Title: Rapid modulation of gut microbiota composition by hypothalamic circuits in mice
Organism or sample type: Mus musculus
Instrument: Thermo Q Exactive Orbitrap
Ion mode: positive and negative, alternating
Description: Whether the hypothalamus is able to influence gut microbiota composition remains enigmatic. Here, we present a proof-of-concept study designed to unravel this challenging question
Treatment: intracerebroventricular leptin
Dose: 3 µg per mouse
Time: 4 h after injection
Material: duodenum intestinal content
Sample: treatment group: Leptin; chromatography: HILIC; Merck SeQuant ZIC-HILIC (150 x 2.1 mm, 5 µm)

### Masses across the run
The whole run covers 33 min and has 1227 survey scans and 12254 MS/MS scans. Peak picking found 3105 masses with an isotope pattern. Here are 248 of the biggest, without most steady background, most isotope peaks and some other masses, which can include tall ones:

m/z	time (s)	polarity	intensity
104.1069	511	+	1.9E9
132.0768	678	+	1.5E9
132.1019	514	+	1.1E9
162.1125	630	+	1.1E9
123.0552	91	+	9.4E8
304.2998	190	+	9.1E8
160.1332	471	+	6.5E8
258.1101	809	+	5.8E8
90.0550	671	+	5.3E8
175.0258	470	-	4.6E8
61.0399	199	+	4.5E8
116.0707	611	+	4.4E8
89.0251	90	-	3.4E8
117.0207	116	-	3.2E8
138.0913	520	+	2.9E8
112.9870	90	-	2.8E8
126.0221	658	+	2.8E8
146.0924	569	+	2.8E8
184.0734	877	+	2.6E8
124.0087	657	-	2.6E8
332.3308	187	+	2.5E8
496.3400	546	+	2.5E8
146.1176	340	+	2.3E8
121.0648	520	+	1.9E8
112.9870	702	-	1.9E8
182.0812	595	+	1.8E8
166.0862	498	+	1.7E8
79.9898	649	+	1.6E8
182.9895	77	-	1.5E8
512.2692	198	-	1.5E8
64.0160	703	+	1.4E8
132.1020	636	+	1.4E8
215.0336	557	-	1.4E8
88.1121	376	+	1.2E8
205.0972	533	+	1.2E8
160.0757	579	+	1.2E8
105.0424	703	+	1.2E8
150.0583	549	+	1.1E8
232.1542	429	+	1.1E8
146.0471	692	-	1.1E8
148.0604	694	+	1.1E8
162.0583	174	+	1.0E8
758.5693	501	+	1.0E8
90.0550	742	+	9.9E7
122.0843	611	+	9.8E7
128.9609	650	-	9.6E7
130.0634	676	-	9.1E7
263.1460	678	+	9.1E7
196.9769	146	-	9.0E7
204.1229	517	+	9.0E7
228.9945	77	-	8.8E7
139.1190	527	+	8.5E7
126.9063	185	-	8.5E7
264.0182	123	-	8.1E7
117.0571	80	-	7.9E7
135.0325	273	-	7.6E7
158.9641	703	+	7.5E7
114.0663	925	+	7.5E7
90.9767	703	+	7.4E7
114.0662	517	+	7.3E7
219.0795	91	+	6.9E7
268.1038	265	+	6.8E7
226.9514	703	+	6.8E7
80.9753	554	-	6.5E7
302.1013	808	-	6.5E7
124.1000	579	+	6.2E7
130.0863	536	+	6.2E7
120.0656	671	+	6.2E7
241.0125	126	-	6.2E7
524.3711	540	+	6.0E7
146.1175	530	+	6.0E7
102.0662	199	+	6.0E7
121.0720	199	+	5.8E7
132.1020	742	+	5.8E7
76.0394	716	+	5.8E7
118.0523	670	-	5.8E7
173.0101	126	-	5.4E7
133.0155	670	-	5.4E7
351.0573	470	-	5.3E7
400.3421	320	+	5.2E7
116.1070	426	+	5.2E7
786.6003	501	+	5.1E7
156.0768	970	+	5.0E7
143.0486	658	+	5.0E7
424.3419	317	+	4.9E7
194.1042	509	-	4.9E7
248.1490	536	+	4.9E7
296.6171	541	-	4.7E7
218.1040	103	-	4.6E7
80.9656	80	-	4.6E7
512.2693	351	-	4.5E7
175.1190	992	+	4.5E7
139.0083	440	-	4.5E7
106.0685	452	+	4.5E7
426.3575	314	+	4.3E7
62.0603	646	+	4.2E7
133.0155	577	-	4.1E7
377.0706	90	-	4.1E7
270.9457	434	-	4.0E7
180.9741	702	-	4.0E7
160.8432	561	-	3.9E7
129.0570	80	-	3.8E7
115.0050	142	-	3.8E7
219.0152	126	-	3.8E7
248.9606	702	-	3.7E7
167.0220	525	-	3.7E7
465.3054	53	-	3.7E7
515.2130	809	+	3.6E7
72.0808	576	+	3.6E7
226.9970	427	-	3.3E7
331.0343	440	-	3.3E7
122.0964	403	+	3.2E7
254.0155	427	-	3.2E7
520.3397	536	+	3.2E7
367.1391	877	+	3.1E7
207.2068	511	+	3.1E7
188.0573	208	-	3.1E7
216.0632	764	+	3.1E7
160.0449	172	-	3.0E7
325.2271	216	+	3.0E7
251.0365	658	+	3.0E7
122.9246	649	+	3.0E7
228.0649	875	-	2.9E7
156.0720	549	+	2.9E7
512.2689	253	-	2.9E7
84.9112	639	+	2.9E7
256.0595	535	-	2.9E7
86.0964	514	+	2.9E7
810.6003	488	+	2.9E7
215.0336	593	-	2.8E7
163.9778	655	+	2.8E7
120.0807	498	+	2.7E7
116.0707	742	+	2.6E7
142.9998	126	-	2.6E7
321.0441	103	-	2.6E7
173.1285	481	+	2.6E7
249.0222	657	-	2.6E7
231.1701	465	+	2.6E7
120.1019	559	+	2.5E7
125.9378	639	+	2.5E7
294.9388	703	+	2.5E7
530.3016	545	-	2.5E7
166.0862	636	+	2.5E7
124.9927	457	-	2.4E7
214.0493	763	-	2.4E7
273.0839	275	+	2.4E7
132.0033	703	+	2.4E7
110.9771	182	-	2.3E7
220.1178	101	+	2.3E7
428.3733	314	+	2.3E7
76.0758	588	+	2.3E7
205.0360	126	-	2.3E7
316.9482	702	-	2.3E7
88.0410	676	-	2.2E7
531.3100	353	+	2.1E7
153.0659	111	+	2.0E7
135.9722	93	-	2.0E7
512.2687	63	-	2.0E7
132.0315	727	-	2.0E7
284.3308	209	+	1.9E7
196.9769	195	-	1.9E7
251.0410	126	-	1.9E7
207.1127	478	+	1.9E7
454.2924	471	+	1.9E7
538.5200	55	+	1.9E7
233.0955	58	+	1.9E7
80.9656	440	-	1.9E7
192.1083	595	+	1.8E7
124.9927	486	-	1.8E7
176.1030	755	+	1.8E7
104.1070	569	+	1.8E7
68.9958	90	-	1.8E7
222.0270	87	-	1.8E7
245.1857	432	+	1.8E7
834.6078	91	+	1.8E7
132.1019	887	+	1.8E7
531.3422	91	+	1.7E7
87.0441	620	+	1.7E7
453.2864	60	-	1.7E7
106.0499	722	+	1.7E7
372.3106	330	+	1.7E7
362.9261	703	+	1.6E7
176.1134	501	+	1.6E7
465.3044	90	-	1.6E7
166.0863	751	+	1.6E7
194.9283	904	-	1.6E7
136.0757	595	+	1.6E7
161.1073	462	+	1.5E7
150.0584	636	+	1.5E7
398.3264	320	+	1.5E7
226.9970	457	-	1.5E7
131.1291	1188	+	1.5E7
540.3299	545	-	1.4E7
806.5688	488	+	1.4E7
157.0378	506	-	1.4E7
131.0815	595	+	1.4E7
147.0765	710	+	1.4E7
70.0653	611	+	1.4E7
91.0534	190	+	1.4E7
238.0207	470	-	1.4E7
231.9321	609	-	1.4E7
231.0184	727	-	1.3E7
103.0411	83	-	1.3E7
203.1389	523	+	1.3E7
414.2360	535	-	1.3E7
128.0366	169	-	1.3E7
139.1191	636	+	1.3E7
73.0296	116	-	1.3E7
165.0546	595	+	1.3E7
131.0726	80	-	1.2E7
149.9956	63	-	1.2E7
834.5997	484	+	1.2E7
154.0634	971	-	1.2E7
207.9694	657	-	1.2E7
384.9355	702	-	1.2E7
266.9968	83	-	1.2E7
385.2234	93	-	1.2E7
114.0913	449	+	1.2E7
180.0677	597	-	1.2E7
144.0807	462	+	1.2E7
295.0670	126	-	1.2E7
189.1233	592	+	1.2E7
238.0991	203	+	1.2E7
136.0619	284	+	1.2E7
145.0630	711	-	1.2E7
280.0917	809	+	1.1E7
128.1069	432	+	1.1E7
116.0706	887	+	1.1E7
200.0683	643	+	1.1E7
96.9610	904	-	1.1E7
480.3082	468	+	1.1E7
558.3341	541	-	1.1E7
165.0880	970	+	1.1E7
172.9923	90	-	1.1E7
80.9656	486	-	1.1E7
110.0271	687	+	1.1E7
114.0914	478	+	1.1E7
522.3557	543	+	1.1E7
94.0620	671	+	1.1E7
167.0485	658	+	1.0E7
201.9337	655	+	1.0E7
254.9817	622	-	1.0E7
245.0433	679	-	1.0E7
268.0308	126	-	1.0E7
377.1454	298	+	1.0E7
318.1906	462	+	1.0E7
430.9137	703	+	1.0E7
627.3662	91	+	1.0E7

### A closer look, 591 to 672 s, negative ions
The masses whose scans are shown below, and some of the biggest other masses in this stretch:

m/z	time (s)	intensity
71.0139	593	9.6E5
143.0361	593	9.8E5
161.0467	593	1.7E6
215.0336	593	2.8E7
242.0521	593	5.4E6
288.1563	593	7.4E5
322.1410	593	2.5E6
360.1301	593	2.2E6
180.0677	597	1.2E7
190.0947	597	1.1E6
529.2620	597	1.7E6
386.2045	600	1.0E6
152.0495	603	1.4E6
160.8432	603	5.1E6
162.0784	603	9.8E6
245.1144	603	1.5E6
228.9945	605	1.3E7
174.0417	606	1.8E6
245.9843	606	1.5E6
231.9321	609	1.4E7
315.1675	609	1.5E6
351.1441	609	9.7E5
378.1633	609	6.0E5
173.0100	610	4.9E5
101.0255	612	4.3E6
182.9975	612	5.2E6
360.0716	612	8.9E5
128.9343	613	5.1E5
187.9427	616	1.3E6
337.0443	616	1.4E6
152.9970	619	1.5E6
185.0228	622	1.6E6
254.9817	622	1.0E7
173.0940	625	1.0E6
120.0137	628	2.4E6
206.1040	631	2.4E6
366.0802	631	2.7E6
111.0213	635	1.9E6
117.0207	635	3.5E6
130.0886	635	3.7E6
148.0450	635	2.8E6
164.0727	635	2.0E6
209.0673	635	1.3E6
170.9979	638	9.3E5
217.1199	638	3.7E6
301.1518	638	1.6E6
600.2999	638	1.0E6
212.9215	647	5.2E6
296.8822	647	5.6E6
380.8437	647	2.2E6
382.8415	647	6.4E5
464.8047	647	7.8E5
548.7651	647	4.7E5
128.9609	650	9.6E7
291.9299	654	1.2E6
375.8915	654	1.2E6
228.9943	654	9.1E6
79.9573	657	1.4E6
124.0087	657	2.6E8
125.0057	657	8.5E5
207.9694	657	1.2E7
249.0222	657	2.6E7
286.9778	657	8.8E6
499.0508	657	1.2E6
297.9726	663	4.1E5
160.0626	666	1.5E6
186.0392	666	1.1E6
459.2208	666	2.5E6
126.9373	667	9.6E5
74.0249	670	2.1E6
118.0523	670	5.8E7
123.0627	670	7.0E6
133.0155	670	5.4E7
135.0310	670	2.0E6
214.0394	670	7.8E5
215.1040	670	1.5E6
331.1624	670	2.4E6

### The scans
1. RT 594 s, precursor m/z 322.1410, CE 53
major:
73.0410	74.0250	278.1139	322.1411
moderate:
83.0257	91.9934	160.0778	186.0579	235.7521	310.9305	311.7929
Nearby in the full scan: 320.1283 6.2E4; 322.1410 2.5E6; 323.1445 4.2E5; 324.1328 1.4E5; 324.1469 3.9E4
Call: C15H20N3O5-; most likely C15H21N3O5 as [M-H]-. No structure assigned. Estimated probability 0.99.
Peak formulas, by exact mass:
- 322.1411 = precursor
- 160.0778 = C10H10NO-
- 83.0257 = C3H3N2O-
- 74.0250 = C2H4NO2-
- 73.0410 = C2H5N2O-
Candidates for C15H21N3O5 [M-H]-, with the chance of each:
- Thr-Phe-Gly, CC(O)C(N)C(=O)NC(Cc1ccccc1)C(=O)NCC(=O)O, p=0.17
- Gly-Phe-Thr, CC(O)C(NC(=O)C(Cc1ccccc1)NC(=O)CN)C(=O)O, p=0.14
- other, p=0.69

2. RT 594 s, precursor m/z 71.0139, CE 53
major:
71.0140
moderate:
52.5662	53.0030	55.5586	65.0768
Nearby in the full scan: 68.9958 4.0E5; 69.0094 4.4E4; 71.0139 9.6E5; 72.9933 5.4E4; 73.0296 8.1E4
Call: Ion formula probably C3H3O2-. A better scan would help confirm this.

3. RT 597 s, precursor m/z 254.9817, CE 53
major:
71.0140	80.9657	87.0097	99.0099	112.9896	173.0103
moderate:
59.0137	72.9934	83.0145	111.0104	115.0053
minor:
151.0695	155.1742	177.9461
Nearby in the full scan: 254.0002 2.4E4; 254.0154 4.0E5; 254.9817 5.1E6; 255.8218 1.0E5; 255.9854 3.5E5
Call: C6H7O9S-; most likely C6H8O9S as [M-H]-. No structure assigned. Estimated probability 0.71.
Peak formulas, by exact mass:
- 173.0103 = C6H5O6- (H2O3S lost)
- 87.0097 = C3H3O3-
- 83.0145 = C4H3O2-
- 80.9657 = HO3S-
- 72.9934 = C2HO3-
- 71.0140 = C3H3O2-
- 59.0137 = C2H3O2-
Candidates for C6H8O9S [M-H]-, with the chance of each:
- ascorbic acid 2-sulfate, O=C1OC(C(O)CO)C(O)=C1OS(=O)(=O)O, p=0.21
- Ascorbic acid 3-sulfate, O=C1OC(C(O)CO)C(OS(=O)(=O)O)=C1O, p=0.08
- O=C1OC(C(O)CO)(S(=O)(=O)O)C(O)=C1O, p=0.05
- other, p=0.66

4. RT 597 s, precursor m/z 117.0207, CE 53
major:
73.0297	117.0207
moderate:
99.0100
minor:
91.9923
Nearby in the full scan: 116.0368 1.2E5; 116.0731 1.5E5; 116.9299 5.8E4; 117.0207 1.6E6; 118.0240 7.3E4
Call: Ion formula probably C5HN4-. This ion alone may not settle the call.

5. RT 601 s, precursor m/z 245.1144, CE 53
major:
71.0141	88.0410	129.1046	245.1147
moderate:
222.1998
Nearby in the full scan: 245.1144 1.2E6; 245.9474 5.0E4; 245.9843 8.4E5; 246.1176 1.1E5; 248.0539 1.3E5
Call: C10H17N2O5-; most likely C10H18N2O5 as [M-H]-. No structure assigned.

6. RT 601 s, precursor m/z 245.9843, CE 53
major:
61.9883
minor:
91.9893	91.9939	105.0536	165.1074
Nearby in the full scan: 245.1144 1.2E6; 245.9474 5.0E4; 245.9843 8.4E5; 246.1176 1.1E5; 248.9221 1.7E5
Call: Tentative formulas, best first: C4H9NO7PS-, score 0.65. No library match.

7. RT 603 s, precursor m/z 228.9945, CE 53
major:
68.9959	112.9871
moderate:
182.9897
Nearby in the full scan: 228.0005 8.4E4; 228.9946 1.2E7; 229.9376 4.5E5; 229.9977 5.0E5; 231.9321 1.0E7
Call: Ion formula probably C4H3F6O4-. Estimated probability 0.84.
Peak formulas, by exact mass:
- 182.9897 = C3HF6O2- (CH2O2 lost)
- 68.9959 = CF3-

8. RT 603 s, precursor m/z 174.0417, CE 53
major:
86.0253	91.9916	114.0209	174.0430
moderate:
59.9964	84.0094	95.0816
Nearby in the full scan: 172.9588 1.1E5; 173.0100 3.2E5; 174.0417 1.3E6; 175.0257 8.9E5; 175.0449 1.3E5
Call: Neutral losses: C2H4O2 to 114.0209. Small ions: 84.0094 C3H2NO2-. Formula: undetermined. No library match.

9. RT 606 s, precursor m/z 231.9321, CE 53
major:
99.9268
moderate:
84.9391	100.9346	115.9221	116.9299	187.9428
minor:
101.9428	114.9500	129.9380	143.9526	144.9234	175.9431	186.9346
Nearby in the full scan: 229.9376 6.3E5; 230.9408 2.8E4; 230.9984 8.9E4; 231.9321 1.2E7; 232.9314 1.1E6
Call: Likely inorganic or metal-containing ion. Estimated probability 0.80.

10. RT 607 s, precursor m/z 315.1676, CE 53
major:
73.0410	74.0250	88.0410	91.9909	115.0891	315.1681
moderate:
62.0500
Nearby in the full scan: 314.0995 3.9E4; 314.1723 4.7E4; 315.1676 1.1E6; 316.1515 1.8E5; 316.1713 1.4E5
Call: C13H23N4O5-; most likely C13H24N4O5 as [M-H]-. No structure assigned. Estimated probability 0.83.
Peak formulas, by exact mass:
- 315.1681 = precursor
- 88.0410 = C3H6NO2-
- 74.0250 = C2H4NO2-
- 73.0410 = C2H5N2O-

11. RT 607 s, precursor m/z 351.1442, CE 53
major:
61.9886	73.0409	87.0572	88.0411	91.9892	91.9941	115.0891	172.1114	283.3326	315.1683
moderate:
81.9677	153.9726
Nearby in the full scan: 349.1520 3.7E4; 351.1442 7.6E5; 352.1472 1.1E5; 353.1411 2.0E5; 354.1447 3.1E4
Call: Appears at about the same time as scan 10, and the two masses fit one molecule, C13H24N4O5, as [M-H]- there and [M+Cl]- here. The ion is then C13H24ClN4O5-.
Peak formulas, by exact mass:
- 315.1683 = C13H23N4O5- (HCl lost)
- 88.0411 = C3H6NO2-
- 87.0572 = C3H7N2O-
- 73.0409 = C2H5N2O-

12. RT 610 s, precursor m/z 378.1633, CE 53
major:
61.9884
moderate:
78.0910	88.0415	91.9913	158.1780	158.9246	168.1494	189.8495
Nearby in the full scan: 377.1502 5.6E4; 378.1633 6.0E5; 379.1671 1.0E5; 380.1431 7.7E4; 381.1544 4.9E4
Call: Comes out with scan 10, and together they fit one molecule, C13H24N4O5, as [M-H]- there and [M+NO3]- here. Without that clue: Tentative formulas, best first: C19H22F2N3O3-, score 0.10. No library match.

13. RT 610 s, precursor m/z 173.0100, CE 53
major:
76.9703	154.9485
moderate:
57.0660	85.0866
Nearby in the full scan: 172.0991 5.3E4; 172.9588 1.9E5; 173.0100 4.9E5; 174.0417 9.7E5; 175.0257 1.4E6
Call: Likely inorganic or metal-containing ion. Estimated probability 0.65.

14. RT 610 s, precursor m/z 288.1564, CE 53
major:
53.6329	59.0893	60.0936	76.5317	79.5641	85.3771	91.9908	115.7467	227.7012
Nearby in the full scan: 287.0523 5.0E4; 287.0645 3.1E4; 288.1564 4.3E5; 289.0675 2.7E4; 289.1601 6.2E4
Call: Composition C12H22N3O5-; not identified further. A better scan would help confirm this. Some main peaks are unassigned, so the spectrum may be mixed.

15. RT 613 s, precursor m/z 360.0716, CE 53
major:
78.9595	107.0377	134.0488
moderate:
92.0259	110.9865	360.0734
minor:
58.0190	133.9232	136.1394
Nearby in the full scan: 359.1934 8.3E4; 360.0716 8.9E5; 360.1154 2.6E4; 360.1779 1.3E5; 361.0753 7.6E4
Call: [M-H]- of C11H16N5O7P; best candidate, uncertain: COP(=O)(O)OCC1OC(n2cnc3c(N)ncnc32)C(O)C1O. Estimated probability 0.68. Class: Purine nucleotides.
Peak formulas, by exact mass:
- 360.0734 = precursor
- 92.0259 = C4H2N3-
- 78.9595 = O3P-
Candidates for C11H16N5O7P [M-H]-, with the chance of each:
- COP(=O)(O)OCC1OC(n2cnc3c(N)ncnc32)C(O)C1O, p=0.68
- COP(=O)(O)OC1C(CO)OC(n2cnc3c(N)ncnc32)C1O, p=0.07
- 2'-O-methyladenosine 5'-monophosphate, COC1C(O)C(COP(=O)(O)O)OC1n1cnc2c(N)ncnc21, p=0.03
- other, p=0.22

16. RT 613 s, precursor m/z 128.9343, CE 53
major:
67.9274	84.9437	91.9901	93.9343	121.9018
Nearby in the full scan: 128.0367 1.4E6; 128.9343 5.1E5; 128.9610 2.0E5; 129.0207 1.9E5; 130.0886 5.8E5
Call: Likely inorganic or metal-containing ion. Estimated probability 0.65. The spectrum may be mixed.

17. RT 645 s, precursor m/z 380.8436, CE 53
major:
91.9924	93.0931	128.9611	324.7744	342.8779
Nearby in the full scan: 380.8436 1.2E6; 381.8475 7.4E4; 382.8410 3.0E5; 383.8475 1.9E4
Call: Likely inorganic or metal-containing ion. Estimated probability 0.65.

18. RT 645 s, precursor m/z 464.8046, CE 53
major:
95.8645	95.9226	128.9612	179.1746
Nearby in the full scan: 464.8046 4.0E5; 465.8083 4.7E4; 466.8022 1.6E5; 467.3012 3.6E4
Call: Likely inorganic or metal-containing ion. Estimated probability 0.65.

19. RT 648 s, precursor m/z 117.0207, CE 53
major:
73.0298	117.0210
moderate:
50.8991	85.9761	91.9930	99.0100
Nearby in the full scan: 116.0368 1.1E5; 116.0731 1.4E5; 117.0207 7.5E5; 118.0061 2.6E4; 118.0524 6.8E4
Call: Composition C5HN4-; not identified further. This ion alone may not settle the call.

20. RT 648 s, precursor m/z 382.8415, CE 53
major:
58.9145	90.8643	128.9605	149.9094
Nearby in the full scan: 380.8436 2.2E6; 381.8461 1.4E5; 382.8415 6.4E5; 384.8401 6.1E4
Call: Likely inorganic or metal-containing ion. Estimated probability 0.65.

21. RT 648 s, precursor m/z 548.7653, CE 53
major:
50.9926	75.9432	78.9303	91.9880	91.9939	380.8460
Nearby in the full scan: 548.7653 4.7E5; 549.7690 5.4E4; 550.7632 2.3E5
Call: Likely inorganic or metal-containing ion. Estimated probability 0.65.

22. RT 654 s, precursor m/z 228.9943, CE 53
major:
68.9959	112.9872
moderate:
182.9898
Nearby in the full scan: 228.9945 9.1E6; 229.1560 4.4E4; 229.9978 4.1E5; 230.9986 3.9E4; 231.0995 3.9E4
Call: Ion formula probably C4H3F6O4-. Estimated probability 0.84.
Peak formulas, by exact mass:
- 182.9898 = C3HF6O2- (CH2O2 lost)
- 68.9959 = CF3-

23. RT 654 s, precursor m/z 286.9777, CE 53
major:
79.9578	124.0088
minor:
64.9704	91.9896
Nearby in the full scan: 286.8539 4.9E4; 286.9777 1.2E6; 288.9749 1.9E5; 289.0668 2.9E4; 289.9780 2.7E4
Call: Likely inorganic or metal-containing ion. A better scan would help confirm this. Estimated probability 0.78.

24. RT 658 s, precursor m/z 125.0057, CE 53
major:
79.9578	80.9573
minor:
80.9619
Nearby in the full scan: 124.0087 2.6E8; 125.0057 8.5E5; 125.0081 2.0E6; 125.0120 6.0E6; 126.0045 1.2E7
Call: Likely inorganic or metal-containing ion. Estimated probability 0.80. The spectrum may be mixed.

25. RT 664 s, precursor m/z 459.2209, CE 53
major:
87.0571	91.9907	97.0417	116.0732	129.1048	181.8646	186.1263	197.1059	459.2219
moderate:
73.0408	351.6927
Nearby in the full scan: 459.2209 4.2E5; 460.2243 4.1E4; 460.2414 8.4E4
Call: Ion formula probably C18H31N6O8-. Estimated probability 0.66.
Peak formulas, by exact mass:
- 459.2219 = precursor
- 197.1059 = C10H15NO3-•
- 97.0417 = C4H5N2O-
- 87.0571 = C3H7N2O-
- 73.0408 = C2H5N2O-

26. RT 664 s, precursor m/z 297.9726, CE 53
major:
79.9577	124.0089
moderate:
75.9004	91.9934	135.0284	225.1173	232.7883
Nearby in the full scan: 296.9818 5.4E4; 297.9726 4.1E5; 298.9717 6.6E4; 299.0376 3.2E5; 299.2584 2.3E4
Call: Tentative formulas, best first: C7H9ClN3O4S2-, score 0.25. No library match.

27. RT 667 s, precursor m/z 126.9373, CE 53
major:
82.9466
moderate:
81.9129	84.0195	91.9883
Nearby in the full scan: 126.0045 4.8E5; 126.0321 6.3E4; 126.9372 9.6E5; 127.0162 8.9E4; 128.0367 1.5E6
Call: Likely inorganic or metal-containing ion. Estimated probability 0.65.

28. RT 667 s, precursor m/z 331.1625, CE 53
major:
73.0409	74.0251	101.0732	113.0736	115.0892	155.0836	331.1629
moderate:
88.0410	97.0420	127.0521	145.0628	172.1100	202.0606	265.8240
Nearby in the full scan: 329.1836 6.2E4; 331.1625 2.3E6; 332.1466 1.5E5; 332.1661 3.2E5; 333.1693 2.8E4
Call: C13H23N4O6-; most likely C13H24N4O6 as [M-H]-. No structure assigned.

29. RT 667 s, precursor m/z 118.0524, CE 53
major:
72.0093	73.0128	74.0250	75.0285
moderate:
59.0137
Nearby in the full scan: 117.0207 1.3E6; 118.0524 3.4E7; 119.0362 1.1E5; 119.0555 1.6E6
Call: Small ions: 74.0250 C2H4NO2-, 72.0093 C2H2NO2-, 59.0137 C2H3O2-. Formula: undetermined. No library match.

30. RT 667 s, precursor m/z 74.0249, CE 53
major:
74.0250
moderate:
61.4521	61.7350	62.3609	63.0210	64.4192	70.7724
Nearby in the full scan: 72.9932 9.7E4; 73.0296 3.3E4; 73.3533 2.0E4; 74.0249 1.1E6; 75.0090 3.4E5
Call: Elutes with scan 28, whose fragments include this mass, so it may be a piece formed before the scan. Going by this scan only: Composition C2H4NO2-; not identified further. Possibly formed in the source.

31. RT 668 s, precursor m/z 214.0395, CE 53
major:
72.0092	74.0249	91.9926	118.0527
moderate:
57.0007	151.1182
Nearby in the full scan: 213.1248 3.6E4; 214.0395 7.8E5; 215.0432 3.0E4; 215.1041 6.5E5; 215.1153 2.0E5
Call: Small ions: 74.0249 C2H4NO2-, 72.0092 C2H2NO2-. Formula: undetermined. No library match.

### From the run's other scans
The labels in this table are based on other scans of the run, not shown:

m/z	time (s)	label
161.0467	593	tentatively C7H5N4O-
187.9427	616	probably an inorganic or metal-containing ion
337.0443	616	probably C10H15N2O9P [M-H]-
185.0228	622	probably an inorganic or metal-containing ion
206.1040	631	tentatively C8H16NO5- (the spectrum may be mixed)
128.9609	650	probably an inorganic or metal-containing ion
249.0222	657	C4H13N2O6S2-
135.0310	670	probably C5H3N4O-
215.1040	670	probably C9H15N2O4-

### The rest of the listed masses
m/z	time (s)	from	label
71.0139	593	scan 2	tentatively C3H3O2-
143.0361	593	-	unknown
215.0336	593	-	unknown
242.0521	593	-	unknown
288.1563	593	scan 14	probably C12H22N3O5- (the spectrum may be mixed)
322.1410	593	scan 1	probably C15H21N3O5 [M-H]-
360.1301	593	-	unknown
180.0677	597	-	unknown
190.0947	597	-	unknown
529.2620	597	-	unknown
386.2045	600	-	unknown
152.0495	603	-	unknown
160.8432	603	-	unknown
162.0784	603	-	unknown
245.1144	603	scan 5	probably C10H18N2O5 [M-H]-
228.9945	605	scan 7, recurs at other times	tentatively C4H3F6O4- (perhaps background, or a peak's tail)
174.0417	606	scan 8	unknown
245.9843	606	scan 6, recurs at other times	unknown (perhaps background, or a peak's tail)
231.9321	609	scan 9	probably an inorganic or metal-containing ion
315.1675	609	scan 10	probably C13H24N4O5 [M-H]-
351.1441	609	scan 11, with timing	probably [M+Cl]- of the molecule that gives 315.1675 (C13H24N4O5)
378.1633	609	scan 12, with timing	probably [M+NO3]- of the molecule that gives 315.1675 (C13H24N4O5)
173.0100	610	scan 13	probably an inorganic or metal-containing ion
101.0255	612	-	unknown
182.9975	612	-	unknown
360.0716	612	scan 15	tentatively COP(=O)(O)OCC1OC(n2cnc3c(N)ncnc32)C(O)C1O, C11H16N5O7P [M-H]-
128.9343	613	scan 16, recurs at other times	probably an inorganic or metal-containing ion (perhaps background, or a peak's tail)
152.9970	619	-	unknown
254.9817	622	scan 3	probably C6H8O9S [M-H]-
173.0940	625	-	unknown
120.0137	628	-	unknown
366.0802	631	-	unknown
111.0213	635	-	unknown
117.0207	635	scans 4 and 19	tentatively C5HN4-
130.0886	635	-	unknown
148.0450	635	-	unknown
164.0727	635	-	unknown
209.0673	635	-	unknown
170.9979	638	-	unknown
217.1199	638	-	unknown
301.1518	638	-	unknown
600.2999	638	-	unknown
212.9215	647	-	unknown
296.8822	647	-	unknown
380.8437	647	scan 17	probably an inorganic or metal-containing ion
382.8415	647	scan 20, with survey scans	probably an isotope peak of 380.8437
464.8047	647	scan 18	probably an inorganic or metal-containing ion
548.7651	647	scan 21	probably an inorganic or metal-containing ion
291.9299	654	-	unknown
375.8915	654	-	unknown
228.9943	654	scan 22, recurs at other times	tentatively C4H3F6O4- (perhaps background, or a peak's tail)
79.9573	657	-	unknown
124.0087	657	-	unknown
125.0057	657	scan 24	probably an inorganic or metal-containing ion
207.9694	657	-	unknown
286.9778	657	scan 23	probably an inorganic or metal-containing ion
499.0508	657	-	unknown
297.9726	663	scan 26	unknown
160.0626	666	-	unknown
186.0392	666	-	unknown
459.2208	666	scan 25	tentatively C18H31N6O8-
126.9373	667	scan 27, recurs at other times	probably an inorganic or metal-containing ion (perhaps background, or a peak's tail)
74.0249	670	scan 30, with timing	C2H4NO2-, probably an in-source fragment of the molecule that gives 331.1624 (C13H24N4O6)
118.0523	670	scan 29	unknown
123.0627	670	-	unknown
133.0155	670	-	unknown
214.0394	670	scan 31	unknown
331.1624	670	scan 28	probably C13H24N4O6 [M-H]-

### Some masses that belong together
- At 609 s, 3 masses probably come from one molecule, C13H24N4O5: 315.1675 [M-H]-, 351.1441 [M+Cl]- and 378.1633 [M+NO3]-.
- At 670 s, 2 masses probably come from one molecule, C13H24N4O6: 331.1624 [M-H]- and 74.0249 fragment.